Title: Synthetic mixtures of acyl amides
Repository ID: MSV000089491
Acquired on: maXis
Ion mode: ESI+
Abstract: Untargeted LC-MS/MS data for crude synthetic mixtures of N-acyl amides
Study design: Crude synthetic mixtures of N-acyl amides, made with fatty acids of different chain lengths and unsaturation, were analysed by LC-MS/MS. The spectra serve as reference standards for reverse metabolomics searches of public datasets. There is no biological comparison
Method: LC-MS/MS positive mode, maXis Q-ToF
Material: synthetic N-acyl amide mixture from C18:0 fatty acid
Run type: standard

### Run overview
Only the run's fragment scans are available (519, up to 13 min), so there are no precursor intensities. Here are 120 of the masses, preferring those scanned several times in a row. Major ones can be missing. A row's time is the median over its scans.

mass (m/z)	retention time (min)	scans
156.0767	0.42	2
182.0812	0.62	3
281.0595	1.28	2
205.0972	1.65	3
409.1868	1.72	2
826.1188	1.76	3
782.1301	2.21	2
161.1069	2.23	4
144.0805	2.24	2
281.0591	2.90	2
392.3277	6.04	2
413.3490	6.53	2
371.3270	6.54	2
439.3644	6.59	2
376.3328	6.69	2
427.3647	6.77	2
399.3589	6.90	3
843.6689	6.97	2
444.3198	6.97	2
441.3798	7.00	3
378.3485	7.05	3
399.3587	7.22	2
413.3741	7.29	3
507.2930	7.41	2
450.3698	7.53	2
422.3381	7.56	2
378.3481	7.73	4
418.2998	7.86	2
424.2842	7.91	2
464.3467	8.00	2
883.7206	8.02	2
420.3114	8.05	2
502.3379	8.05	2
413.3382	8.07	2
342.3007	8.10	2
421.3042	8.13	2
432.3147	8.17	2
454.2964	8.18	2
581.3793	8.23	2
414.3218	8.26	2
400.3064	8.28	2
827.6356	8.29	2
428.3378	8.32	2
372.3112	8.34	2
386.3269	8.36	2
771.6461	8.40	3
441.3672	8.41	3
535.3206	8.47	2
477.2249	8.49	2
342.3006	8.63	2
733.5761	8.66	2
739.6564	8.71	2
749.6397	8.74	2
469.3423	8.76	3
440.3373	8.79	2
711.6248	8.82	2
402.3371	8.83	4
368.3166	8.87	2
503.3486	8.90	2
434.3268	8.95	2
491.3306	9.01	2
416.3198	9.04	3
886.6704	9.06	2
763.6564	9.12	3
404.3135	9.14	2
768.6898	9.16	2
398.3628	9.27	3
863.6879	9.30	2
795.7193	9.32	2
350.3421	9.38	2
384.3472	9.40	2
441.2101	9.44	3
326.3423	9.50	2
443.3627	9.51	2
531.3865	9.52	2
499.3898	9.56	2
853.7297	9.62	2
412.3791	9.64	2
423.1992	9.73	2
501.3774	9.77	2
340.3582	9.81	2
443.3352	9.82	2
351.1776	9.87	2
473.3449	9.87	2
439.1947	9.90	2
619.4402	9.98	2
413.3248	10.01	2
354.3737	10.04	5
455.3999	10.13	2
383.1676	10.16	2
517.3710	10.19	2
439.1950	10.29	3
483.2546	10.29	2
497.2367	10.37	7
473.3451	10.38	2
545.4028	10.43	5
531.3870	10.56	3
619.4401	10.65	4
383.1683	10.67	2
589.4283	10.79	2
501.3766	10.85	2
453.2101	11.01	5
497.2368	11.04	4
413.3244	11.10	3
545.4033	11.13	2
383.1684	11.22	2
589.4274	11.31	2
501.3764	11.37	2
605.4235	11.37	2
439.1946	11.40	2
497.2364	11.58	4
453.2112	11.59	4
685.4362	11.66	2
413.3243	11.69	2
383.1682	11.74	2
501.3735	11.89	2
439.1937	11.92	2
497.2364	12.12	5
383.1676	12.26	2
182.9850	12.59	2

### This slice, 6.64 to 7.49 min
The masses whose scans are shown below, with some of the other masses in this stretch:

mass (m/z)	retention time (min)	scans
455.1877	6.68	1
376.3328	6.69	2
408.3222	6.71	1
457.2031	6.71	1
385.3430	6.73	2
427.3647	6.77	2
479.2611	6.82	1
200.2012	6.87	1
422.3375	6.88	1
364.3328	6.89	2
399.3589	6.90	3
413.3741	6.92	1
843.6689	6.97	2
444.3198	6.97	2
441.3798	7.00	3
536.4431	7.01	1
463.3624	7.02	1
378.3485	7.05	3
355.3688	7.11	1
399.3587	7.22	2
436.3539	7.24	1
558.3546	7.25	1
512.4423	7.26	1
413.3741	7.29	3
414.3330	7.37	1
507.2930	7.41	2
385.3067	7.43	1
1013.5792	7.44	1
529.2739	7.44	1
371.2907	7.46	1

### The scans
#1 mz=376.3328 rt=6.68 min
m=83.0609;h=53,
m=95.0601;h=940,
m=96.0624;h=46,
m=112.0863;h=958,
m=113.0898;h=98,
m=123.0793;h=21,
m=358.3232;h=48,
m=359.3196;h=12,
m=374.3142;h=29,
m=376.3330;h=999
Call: Likely formula C23H41N3O ([M+H]+, ion C23H42N3O+). Estimated probability 0.98. Class: Fatty Acyls.
Annotated peaks:
- 83.0609 = C4H7N2+
- 95.0601 = C5H7N2+
- 112.0863 = C5H10N3+
- 376.3330 = precursor

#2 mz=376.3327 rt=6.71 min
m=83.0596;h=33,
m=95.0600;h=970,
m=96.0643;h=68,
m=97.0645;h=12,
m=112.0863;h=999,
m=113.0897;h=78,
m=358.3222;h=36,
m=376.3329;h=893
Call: Likely formula C23H41N3O ([M+H]+, ion C23H42N3O+). Estimated probability 0.98.
Annotated peaks:
- 95.0600 = C5H7N2+
- 112.0863 = C5H10N3+
- 376.3329 = precursor

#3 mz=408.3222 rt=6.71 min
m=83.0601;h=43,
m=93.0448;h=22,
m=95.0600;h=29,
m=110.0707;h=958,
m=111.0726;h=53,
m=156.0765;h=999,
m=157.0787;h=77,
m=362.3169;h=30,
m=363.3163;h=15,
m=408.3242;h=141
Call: Likely formula C23H41N3O3 ([M+H]+, ion C23H42N3O3+). Estimated probability 1.00.
Annotated peaks:
- 83.0601 = C4H7N2+
- 110.0707 = C5H8N3+
- 156.0765 = C6H10N3O2+
- 408.3242 = precursor
Ranked candidates for C23H41N3O3 [M+H]+:
- CCCCCCCCCCCCCCCCC(=O)NC(Cc1ncc[nH]1)C(=O)O 0.25
- 2-(heptadecanoylamino)-3-(1H-imidazol-5-yl)propanoic acid, CCCCCCCCCCCCCCCCC(=O)NC(Cc1cnc[nH]1)C(=O)O (in silico) 0.13
- something else 0.62

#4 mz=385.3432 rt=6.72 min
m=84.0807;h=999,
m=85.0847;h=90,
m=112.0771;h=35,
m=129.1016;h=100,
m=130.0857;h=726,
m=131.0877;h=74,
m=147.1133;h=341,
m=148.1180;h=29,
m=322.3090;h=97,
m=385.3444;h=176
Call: Likely formula C22H44N2O3 ([M+H]+, ion C22H45N2O3+). Estimated probability 0.96.
Annotated peaks:
- 84.0807 = C5H10N+
- 129.1016 = C6H13N2O+
- 130.0857 = C6H12NO2+
- 147.1133 = C6H15N2O2+
- 322.3090 = C21H40NO+ loss of CH5NO2
- 385.3444 = precursor
Ranked candidates for C22H44N2O3 [M+H]+:
- 2-amino-6-(hexadecanoylamino)hexanoic acid, CCCCCCCCCCCCCCCC(=O)NCCCCC(N)C(=O)O 0.18
- Lys-C16:0, CCCCCCCCCCCCCCCC(=O)NC(CCCCN)C(=O)O 0.12
- something else 0.70

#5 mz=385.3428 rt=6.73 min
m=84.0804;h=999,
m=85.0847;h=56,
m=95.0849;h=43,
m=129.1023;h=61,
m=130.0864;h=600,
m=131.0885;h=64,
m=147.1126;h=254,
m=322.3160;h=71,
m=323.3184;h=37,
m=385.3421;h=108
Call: Likely formula C22H44N2O3 ([M+H]+, ion C22H45N2O3+). Estimated probability 0.96. Class: Carboxylic acids and derivatives.
Annotated peaks:
- 84.0804 = C5H10N+
- 95.0849 = C7H11+
- 129.1023 = C6H13N2O+
- 130.0864 = C6H12NO2+
- 147.1126 = C6H15N2O2+
- 385.3421 = precursor
Ranked candidates for C22H44N2O3 [M+H]+:
- 2-amino-6-(hexadecanoylamino)hexanoic acid, CCCCCCCCCCCCCCCC(=O)NCCCCC(N)C(=O)O 0.18
- Lys-C16:0, CCCCCCCCCCCCCCCC(=O)NC(CCCCN)C(=O)O 0.12
- something else 0.70

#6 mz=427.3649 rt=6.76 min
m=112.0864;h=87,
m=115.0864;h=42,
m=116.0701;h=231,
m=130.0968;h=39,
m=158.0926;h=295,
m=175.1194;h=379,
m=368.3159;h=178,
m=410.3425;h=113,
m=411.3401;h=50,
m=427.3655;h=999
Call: Likely formula C23H46N4O3 ([M+H]+, ion C23H47N4O3+). Estimated probability 0.99.
Annotated peaks:
- 112.0864 = C5H10N3+
- 115.0864 = C5H11N2O+
- 116.0701 = C5H10NO2+
- 130.0968 = C5H12N3O+
- 158.0926 = C6H12N3O2+
- 175.1194 = C6H15N4O2+
- 368.3159 = C22H42NO3+ loss of CH5N3
- 427.3655 = precursor
Ranked candidates for C23H46N4O3 [M+H]+:
- CCCCCCCCCCCCCCCCC(=O)NC(CCCNC(=N)N)C(=O)O (in silico) 0.12
- something else 0.88

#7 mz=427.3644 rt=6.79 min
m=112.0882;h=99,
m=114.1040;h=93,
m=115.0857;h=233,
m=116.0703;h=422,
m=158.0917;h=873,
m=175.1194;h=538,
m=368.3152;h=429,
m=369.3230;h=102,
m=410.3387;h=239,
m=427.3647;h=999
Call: Likely formula C23H46N4O3 ([M+H]+, ion C23H47N4O3+). Estimated probability 0.98. Class: Carboxylic acids and derivatives.
Annotated peaks:
- 115.0857 = C5H11N2O+
- 116.0703 = C5H10NO2+
- 158.0917 = C6H12N3O2+
- 368.3152 = C22H42NO3+ loss of CH5N3
- 427.3647 = precursor
Ranked candidates for C23H46N4O3 [M+H]+:
- CCCCCCCCCCCCCCCCC(=O)NC(CCCNC(=N)N)C(=O)O (in silico) 0.12
- something else 0.88

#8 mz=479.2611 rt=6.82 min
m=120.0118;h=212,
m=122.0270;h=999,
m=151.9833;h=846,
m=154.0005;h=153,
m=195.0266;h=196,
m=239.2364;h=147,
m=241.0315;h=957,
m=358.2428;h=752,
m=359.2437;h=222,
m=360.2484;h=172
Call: [M+H]+ of C22H42N2O5S2; probably CCCCCCCCCCCCCCCC(=O)NC(CSSCC(N)C(=O)O)C(=O)O or a near isomer. Estimated probability 0.76.
Annotated peaks:
- 120.0118 = C3H6NO2S+
- 122.0270 = C3H8NO2S+
- 151.9833 = C3H6NO2S2+
- 195.0266 = C13H7S+
- 239.2364 = C16H31O+

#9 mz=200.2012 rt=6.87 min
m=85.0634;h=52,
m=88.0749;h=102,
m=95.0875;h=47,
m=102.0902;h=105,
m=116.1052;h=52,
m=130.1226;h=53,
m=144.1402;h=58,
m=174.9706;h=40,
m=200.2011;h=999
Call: [M+H]+ of C12H25NO; probably Dodecanamide, CCCCCCCCCCCC(N)=O or a near isomer. A better scan would help confirm this. Estimated probability 0.78.
Annotated peaks:
- 88.0749 = C4H10NO+ loss of C8H16
- 102.0902 = C5H12NO+ loss of C7H14
- 130.1226 = C7H16NO+ loss of C5H10
- 200.2011 = precursor

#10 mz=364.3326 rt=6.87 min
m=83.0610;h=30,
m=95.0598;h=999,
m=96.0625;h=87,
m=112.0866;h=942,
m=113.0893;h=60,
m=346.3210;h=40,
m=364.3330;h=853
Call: Likely formula C22H41N3O ([M+H]+, ion C22H42N3O+). Estimated probability 0.99. Class: Fatty Acyls.
Annotated peaks:
- 95.0598 = C5H7N2+
- 112.0866 = C5H10N3+
- 346.3210 = C22H40N3+ loss of H2O
- 364.3330 = precursor

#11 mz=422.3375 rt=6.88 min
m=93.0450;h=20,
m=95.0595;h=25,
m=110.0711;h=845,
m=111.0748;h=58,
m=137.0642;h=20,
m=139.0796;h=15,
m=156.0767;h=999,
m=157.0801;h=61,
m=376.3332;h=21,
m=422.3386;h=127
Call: Likely formula C24H43N3O3 ([M+H]+, ion C24H44N3O3+). Estimated probability 0.97.
Annotated peaks:
- 110.0711 = C5H8N3+
- 156.0767 = C6H10N3O2+
- 422.3386 = precursor
Ranked candidates for C24H43N3O3 [M+H]+:
- His-C18:0, CCCCCCCCCCCCCCCCCC(=O)NC(Cc1ncc[nH]1)C(=O)O 0.21
- 3-(1H-imidazol-5-yl)-2-(octadecanoylamino)propanoic acid, CCCCCCCCCCCCCCCCCC(=O)NC(Cc1cnc[nH]1)C(=O)O 0.12
- something else 0.67

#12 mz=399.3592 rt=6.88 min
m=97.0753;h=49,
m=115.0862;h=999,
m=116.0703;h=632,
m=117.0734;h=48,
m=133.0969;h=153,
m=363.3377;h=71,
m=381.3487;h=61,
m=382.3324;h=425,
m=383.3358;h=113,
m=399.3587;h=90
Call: Likely formula C23H46N2O3 ([M+H]+, ion C23H47N2O3+). Estimated probability 1.00.
Annotated peaks:
- 97.0753 = C5H9N2+
- 115.0862 = C5H11N2O+
- 116.0703 = C5H10NO2+
- 133.0969 = C5H13N2O2+
- 399.3587 = precursor

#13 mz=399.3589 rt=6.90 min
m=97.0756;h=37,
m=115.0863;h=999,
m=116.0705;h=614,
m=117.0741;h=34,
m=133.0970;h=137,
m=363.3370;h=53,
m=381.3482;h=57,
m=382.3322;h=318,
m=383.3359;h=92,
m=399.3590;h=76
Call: Likely formula C23H46N2O3 ([M+H]+, ion C23H47N2O3+). Estimated probability 1.00.
Annotated peaks:
- 115.0863 = C5H11N2O+
- 116.0705 = C5H10NO2+
- 133.0970 = C5H13N2O2+
- 363.3370 = C23H43N2O+ loss of 2 H2O
- 399.3590 = precursor

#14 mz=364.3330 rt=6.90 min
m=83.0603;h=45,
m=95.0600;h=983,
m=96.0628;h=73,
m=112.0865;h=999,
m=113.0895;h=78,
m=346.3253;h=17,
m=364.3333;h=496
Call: Likely formula C22H41N3O ([M+H]+, ion C22H42N3O+). Estimated probability 0.99. Class: Fatty Acyls.
Annotated peaks:
- 83.0603 = C4H7N2+
- 95.0600 = C5H7N2+
- 112.0865 = C5H10N3+
- 364.3333 = precursor

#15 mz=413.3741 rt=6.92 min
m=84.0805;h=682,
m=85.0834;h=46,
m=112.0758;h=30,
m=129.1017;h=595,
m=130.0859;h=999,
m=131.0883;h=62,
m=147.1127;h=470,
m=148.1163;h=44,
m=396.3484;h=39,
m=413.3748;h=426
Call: [M+H]+ of Lys-C18:0 (C24H48N2O3); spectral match. CCCCCCCCCCCCCCCCCC(=O)NC(CCCCN)C(=O)O Chain isomers are possible.
Annotated peaks:
- 84.0805 = C5H10N+
- 112.0758 = C6H10NO+
- 129.1017 = C6H13N2O+
- 130.0859 = C6H12NO2+
- 147.1127 = C6H15N2O2+
- 413.3748 = precursor

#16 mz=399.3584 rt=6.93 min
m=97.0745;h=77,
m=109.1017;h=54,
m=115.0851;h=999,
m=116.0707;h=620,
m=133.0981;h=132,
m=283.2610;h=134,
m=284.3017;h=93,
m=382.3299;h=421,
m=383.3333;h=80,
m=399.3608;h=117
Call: Composition C23H47N2O3+; not identified further. A better scan would help confirm this.

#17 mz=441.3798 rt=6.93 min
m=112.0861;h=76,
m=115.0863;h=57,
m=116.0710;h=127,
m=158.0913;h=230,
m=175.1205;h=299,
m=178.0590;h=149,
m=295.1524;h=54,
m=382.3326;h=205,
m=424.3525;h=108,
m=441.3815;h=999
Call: Neutral losses: NH3 to 424.3525. Fragments with one fitting formula: 115.0863 C5H11N2O+, 112.0861 C5H10N3+. No formula scored well. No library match.

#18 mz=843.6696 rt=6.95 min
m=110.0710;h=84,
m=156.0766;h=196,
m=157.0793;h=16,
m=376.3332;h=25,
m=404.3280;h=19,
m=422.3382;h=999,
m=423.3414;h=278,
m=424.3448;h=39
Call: Likely formula C24H43N3O3 ([2M+H]+, ion C48H87N6O6+). This ion alone may not settle the call. Estimated probability 0.70.
Annotated peaks:
- 110.0710 = C5H8N3+
- 156.0766 = C6H10N3O2+

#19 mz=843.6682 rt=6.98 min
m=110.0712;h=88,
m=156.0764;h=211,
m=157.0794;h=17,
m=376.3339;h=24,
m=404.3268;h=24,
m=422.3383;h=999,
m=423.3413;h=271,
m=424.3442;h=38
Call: Likely formula C24H43N3O3 ([2M+H]+, ion C48H87N6O6+). This ion alone may not settle the call. Estimated probability 0.70.
Annotated peaks:
- 110.0712 = C5H8N3+
- 156.0764 = C6H10N3O2+

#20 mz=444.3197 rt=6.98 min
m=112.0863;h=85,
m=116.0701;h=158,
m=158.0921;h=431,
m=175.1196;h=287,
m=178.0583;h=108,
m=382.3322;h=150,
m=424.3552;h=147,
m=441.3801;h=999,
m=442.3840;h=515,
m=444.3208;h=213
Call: Elutes with scan 18, and together they fit one molecule, C24H43N3O3, as [2M+H]+ there and [M+Na]+ here. The ion is then C24H43N3NaO3+.

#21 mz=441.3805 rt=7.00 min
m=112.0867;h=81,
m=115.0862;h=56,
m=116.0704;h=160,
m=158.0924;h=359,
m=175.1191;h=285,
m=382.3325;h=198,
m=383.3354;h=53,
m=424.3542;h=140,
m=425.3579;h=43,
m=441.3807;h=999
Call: Level 2: C24H48N4O3 | [M+H]+ | C(CN=C(N)N)CC(NC(=O)CCCCCCCCCCCCCCCCC)C(=O)O Chain isomers are possible.
Annotated peaks:
- 112.0867 = C5H10N3+
- 115.0862 = C5H11N2O+
- 116.0704 = C5H10NO2+
- 158.0924 = C6H12N3O2+
- 175.1191 = C6H15N4O2+
- 441.3807 = precursor

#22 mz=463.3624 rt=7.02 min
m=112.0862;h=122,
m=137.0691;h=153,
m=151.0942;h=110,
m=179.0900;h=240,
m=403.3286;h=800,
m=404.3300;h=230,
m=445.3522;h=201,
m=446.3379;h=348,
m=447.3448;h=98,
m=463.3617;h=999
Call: Elutes with scan 21, and together they fit one molecule, C24H48N4O3, as [M+H]+ there and [M+Na]+ here. So this ion is probably C24H48N4NaO3+.
Annotated peaks:
- 112.0862 = C5H10N3+
- 137.0691 = C5H10N2NaO+
- 151.0942 = C5H12N4Na+
- 179.0900 = C6H12N4NaO+
- 403.3286 = C23H44N2NaO2+ loss of CH4N2O
- 463.3617 = precursor

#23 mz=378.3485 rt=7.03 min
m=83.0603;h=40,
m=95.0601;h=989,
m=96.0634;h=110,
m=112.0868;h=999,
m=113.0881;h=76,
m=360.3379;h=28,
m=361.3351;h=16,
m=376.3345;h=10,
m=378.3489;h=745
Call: Composition C23H44N3O+; not identified further. Estimated probability 1.00.
Annotated peaks:
- 83.0603 = C4H7N2+
- 95.0601 = C5H7N2+
- 112.0868 = C5H10N3+
- 378.3489 = precursor

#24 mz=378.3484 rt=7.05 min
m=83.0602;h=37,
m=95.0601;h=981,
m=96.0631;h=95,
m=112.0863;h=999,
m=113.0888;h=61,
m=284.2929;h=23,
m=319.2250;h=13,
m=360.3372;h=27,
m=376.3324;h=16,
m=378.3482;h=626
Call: Composition C23H44N3O+; not identified further. Estimated probability 1.00.
Annotated peaks:
- 95.0601 = C5H7N2+
- 112.0863 = C5H10N3+
- 378.3482 = precursor

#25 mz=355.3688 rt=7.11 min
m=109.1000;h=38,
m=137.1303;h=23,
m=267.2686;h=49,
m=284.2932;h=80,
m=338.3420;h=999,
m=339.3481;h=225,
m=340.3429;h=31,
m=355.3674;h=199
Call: Likely formula C22H46N2O ([M+H]+, ion C22H47N2O+). Estimated probability 1.00.
Annotated peaks:
- 284.2932 = C18H38NO+ loss of C4H9N
- 338.3420 = C22H44NO+ loss of NH3
- 355.3674 = precursor

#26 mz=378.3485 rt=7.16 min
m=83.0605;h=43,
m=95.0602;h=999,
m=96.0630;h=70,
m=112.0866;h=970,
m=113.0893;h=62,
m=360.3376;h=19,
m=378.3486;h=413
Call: Likely formula C23H43N3O ([M+H]+, ion C23H44N3O+). Estimated probability 0.99.
Annotated peaks:
- 83.0605 = C4H7N2+
- 95.0602 = C5H7N2+
- 112.0866 = C5H10N3+
- 378.3486 = precursor
Ranked candidates for C23H43N3O [M+H]+:
- histamine-C18:0, CCCCCCCCCCCCCCCCCC(=O)NCCc1ncc[nH]1 0.27
- something else 0.73

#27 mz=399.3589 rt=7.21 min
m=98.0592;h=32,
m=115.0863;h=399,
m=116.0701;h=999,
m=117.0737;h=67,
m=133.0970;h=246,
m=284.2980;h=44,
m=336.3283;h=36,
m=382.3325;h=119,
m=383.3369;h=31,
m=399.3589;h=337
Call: Likely formula C23H46N2O3 ([M+H]+, ion C23H47N2O3+). Estimated probability 1.00.
Annotated peaks:
- 115.0863 = C5H11N2O+
- 116.0701 = C5H10NO2+
- 133.0970 = C5H13N2O2+
- 399.3589 = precursor

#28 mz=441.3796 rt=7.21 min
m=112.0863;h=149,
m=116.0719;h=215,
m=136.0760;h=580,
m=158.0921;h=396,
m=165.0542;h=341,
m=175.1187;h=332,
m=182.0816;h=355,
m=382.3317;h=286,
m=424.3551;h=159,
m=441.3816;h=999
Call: Fragments with one fitting formula: 158.0921 C6H12N3O2+, 112.0863 C5H10N3+. No formula scored well. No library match.

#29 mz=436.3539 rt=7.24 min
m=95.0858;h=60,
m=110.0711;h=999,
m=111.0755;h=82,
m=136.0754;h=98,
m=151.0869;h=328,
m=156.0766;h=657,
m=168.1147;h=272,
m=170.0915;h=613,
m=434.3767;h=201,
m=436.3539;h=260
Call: Likely formula C25H45N3O3 ([M+H]+, ion C25H46N3O3+). Estimated probability 0.99. Class: Carboxylic acids and derivatives.
Annotated peaks:
- 95.0858 = C7H11+
- 110.0711 = C5H8N3+
- 136.0754 = C8H10NO+
- 151.0869 = C8H11N2O+
- 156.0766 = C6H10N3O2+
- 170.0915 = C7H12N3O2+
- 436.3539 = precursor
Ranked candidates for C25H45N3O3 [M+H]+:
- His-C19:0, CCCCCCCCCCCCCCCCCCC(=O)NC(Cc1ncc[nH]1)C(=O)O 0.30
- 3-(1H-imidazol-5-yl)-2-(nonadecanoylamino)propanoic acid, CCCCCCCCCCCCCCCCCCC(=O)NC(Cc1cnc[nH]1)C(=O)O (in silico) 0.16
- something else 0.54

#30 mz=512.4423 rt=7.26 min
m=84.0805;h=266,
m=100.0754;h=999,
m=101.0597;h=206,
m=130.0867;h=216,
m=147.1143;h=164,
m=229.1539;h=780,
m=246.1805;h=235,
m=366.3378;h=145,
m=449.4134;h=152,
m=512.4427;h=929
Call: Best ion formula, uncertain: C29H58N3O4+. Estimated probability 0.68.
Annotated peaks:
- 84.0805 = C5H10N+
- 100.0754 = C5H10NO+
- 101.0597 = C5H9O2+
- 130.0867 = C6H12NO2+
- 229.1539 = C11H21N2O3+
- 246.1805 = C11H24N3O3+
- 512.4427 = precursor
Ranked candidates for C29H57N3O4 [M+H]+:
- CCCCCCCCCCCCCCCCCC(=O)NC(C(=O)NC(CCCCN)C(=O)O)C(C)C 0.40
- something else 0.60

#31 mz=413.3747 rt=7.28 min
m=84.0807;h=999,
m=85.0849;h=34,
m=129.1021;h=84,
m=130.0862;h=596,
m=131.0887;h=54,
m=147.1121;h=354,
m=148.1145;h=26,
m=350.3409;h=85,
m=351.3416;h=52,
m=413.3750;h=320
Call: C24H48N2O3, seen as [M+H]+. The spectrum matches Lys-C18:0, C(CCCCN)(NC(=O)CCCCCCCCCCCCCCCCC)C(=O)O (MSI level 2). Chain, branch and double-bond positions are not determined.
Annotated peaks:
- 84.0807 = C5H10N+
- 129.1021 = C6H13N2O+
- 130.0862 = C6H12NO2+
- 147.1121 = C6H15N2O2+
- 350.3409 = C23H44NO+ loss of CH5NO2
- 413.3750 = precursor

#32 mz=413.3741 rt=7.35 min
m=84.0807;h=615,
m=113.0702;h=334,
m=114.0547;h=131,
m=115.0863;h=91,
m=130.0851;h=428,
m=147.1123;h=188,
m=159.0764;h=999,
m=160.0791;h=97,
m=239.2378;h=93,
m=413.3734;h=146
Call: Tentatively Lys-C18:0, CCCCCCCCCCCCCCCCCC(=O)NC(CCCCN)C(=O)O or a related isomer (C24H48N2O3, [M+H]+). Estimated probability 0.56.
Annotated peaks:
- 84.0807 = C5H10N+
- 113.0702 = C5H9N2O+
- 114.0547 = C5H8NO2+
- 115.0863 = C5H11N2O+
- 130.0851 = C6H12NO2+
- 147.1123 = C6H15N2O2+
- 159.0764 = C6H11N2O3+
- 413.3734 = precursor

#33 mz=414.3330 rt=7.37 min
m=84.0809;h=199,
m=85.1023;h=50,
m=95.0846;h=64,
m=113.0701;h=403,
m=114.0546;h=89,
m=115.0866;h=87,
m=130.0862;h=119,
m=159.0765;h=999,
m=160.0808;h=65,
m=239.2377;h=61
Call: [M+H]+ of Citrulline-C16:0 (C22H43N3O4); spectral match. CCCCCCCCCCCCCCCC(=O)NC(CCCNC(N)=O)C(=O)O Chain, branch and double-bond positions are not determined.
Annotated peaks:
- 95.0846 = C7H11+
- 113.0701 = C5H9N2O+
- 114.0546 = C5H8NO2+
- 115.0866 = C5H11N2O+
- 159.0765 = C6H11N2O3+

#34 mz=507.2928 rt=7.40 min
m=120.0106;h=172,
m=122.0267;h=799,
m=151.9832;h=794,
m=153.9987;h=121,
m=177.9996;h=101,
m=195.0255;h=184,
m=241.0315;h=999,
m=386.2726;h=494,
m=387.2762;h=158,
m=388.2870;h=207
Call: Composition C24H47N2O5S2+; not identified further. Estimated probability 0.99.
Annotated peaks:
- 120.0106 = C3H6NO2S+
- 122.0267 = C3H8NO2S+
- 151.9832 = C3H6NO2S2+
- 153.9987 = C3H8NO2S2+
- 386.2726 = C21H40NO3S+ loss of C3H7NO2S
- 388.2870 = C21H42NO3S+ loss of C3H5NO2S

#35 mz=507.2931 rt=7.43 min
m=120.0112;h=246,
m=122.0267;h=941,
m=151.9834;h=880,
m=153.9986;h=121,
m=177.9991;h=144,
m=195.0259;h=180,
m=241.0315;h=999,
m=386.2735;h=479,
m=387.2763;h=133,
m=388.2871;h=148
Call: Composition C24H47N2O5S2+; not identified further. Estimated probability 0.99.
Annotated peaks:
- 120.0112 = C3H6NO2S+
- 122.0267 = C3H8NO2S+
- 151.9834 = C3H6NO2S2+
- 153.9986 = C3H8NO2S2+
- 177.9991 = C5H8NO2S2+
- 388.2871 = C21H42NO3S+ loss of C3H5NO2S

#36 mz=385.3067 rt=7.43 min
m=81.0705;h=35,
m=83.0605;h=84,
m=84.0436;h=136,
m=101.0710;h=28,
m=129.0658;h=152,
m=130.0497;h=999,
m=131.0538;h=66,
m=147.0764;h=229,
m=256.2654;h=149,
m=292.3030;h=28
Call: Neutral formula C21H40N2O4 ([M+H]+); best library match Gln-C16:0, SMILES CCCCCCCCCCCCCCCC(=O)NC(CCC(N)=O)C(=O)O. The spectrum does not place double bonds or branches.
Annotated peaks:
- 81.0705 = C6H9+
- 83.0605 = C4H7N2+
- 84.0436 = C4H6NO+
- 101.0710 = C4H9N2O+
- 129.0658 = C5H9N2O2+
- 130.0497 = C5H8NO3+
- 147.0764 = C5H11N2O3+

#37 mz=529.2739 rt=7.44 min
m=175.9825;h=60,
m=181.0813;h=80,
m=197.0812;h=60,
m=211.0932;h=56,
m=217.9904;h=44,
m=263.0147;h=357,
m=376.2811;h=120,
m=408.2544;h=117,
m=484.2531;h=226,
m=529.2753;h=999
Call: Tentatively CCCCCCCCCCCCCCCCCC(=O)NC(CSSCC(N)C(=O)O)C(=O)O or a related isomer (C24H46N2O5S2, [M+Na]+). This ion alone may not settle the call. Estimated probability 0.59.
Annotated peaks:
- 175.9825 = C5H6NO2S2+
- 197.0812 = C10H13O4+
- 376.2811 = C21H39NNaO3+ loss of C3H7NO2S2
- 484.2531 = C23H43NNaO4S2+ loss of CH3NO
- 529.2753 = precursor

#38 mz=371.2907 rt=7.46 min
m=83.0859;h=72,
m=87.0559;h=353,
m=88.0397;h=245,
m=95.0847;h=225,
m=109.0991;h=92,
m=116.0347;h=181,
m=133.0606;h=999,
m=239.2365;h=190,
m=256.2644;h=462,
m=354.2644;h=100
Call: [M+H]+ of C20H38N2O4; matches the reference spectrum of CCCCCCCCCCCCCCCC(=O)NC(CC(N)=O)C(=O)O. The spectrum does not place double bonds or branches.
Annotated peaks:
- 83.0859 = C6H11+
- 87.0559 = C3H7N2O+
- 88.0397 = C3H6NO2+
- 95.0847 = C7H11+
- 116.0347 = C4H6NO3+
- 133.0606 = C4H9N2O3+
- 239.2365 = C16H31O+ loss of C4H8N2O3

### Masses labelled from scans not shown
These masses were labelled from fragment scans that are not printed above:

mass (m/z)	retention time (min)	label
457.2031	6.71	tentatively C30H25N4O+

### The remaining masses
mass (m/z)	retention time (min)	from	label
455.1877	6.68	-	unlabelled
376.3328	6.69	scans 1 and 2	probably C23H41N3O [M+H]+
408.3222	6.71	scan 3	probably C23H41N3O3 [M+H]+
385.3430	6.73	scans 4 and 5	probably C22H44N2O3 [M+H]+
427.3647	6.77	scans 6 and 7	probably C23H46N4O3 [M+H]+
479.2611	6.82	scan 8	likely CCCCCCCCCCCCCCCC(=O)NC(CSSCC(N)C(=O)O)C(=O)O or an isomer, C22H42N2O5S2 [M+H]+
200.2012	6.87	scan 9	likely Dodecanamide or an isomer, C12H25NO [M+H]+, usually a lab contaminant
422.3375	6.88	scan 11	probably C24H43N3O3 [M+H]+
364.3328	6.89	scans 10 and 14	probably C22H41N3O [M+H]+
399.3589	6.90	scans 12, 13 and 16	probably C23H46N2O3 [M+H]+
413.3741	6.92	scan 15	putatively Lys-C18:0 or an isomer, C24H48N2O3 [M+H]+
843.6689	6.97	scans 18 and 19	probably C24H43N3O3 [2M+H]+
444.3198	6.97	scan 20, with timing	probably [M+Na]+ of the molecule that gives 843.6689 (C24H43N3O3)
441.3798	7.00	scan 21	putatively CCCCCCCCCCCCCCCCCC(=O)NC(CCCN=C(N)N)C(=O)O or an isomer, C24H48N4O3 [M+H]+
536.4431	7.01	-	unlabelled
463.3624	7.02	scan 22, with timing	probably [M+Na]+ of the molecule that gives 441.3798 (putatively CCCCCCCCCCCCCCCCCC(=O)NC(CCCN=C(N)N)C(=O)O or an isomer)
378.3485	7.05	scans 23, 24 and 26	probably C23H43N3O [M+H]+
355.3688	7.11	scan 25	probably C22H46N2O [M+H]+
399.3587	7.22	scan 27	probably C23H46N2O3 [M+H]+
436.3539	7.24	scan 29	probably C25H45N3O3 [M+H]+
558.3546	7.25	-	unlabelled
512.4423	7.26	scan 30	tentatively C29H58N3O4+
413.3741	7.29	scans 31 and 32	putatively Lys-C18:0 or an isomer, C24H48N2O3 [M+H]+
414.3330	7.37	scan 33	putatively Citrulline-C16:0 or an isomer, C22H43N3O4 [M+H]+
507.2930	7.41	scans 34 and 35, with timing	probably [M+H]+ of the molecule that gives 529.2739 (C24H46N2O5S2)
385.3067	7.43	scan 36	putatively Gln-C16:0 or an isomer, C21H40N2O4 [M+H]+
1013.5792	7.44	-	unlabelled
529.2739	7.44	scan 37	tentatively CCCCCCCCCCCCCCCCCC(=O)NC(CSSCC(N)C(=O)O)C(=O)O or an isomer, C24H46N2O5S2 [M+Na]+
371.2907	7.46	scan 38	putatively CCCCCCCCCCCCCCCC(=O)NC(CC(N)=O)C(=O)O or an isomer, C20H38N2O4 [M+H]+

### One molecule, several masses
- At 6.97 min, 2 masses probably come from one molecule, C24H43N3O3: 843.6689 [2M+H]+ and 444.3198 [M+Na]+.
- At 7.00 min, 2 masses probably come from one molecule, putatively CCCCCCCCCCCCCCCCCC(=O)NC(CCCN=C(N)N)C(=O)O or an isomer (C24H48N4O3): 441.3798 [M+H]+ and 463.3624 [M+Na]+.
- At 7.44 min, 2 masses probably come from one molecule, tentatively CCCCCCCCCCCCCCCCCC(=O)NC(CSSCC(N)C(=O)O)C(=O)O or an isomer (C24H46N2O5S2): 529.2739 [M+Na]+ and 507.2930 [M+H]+.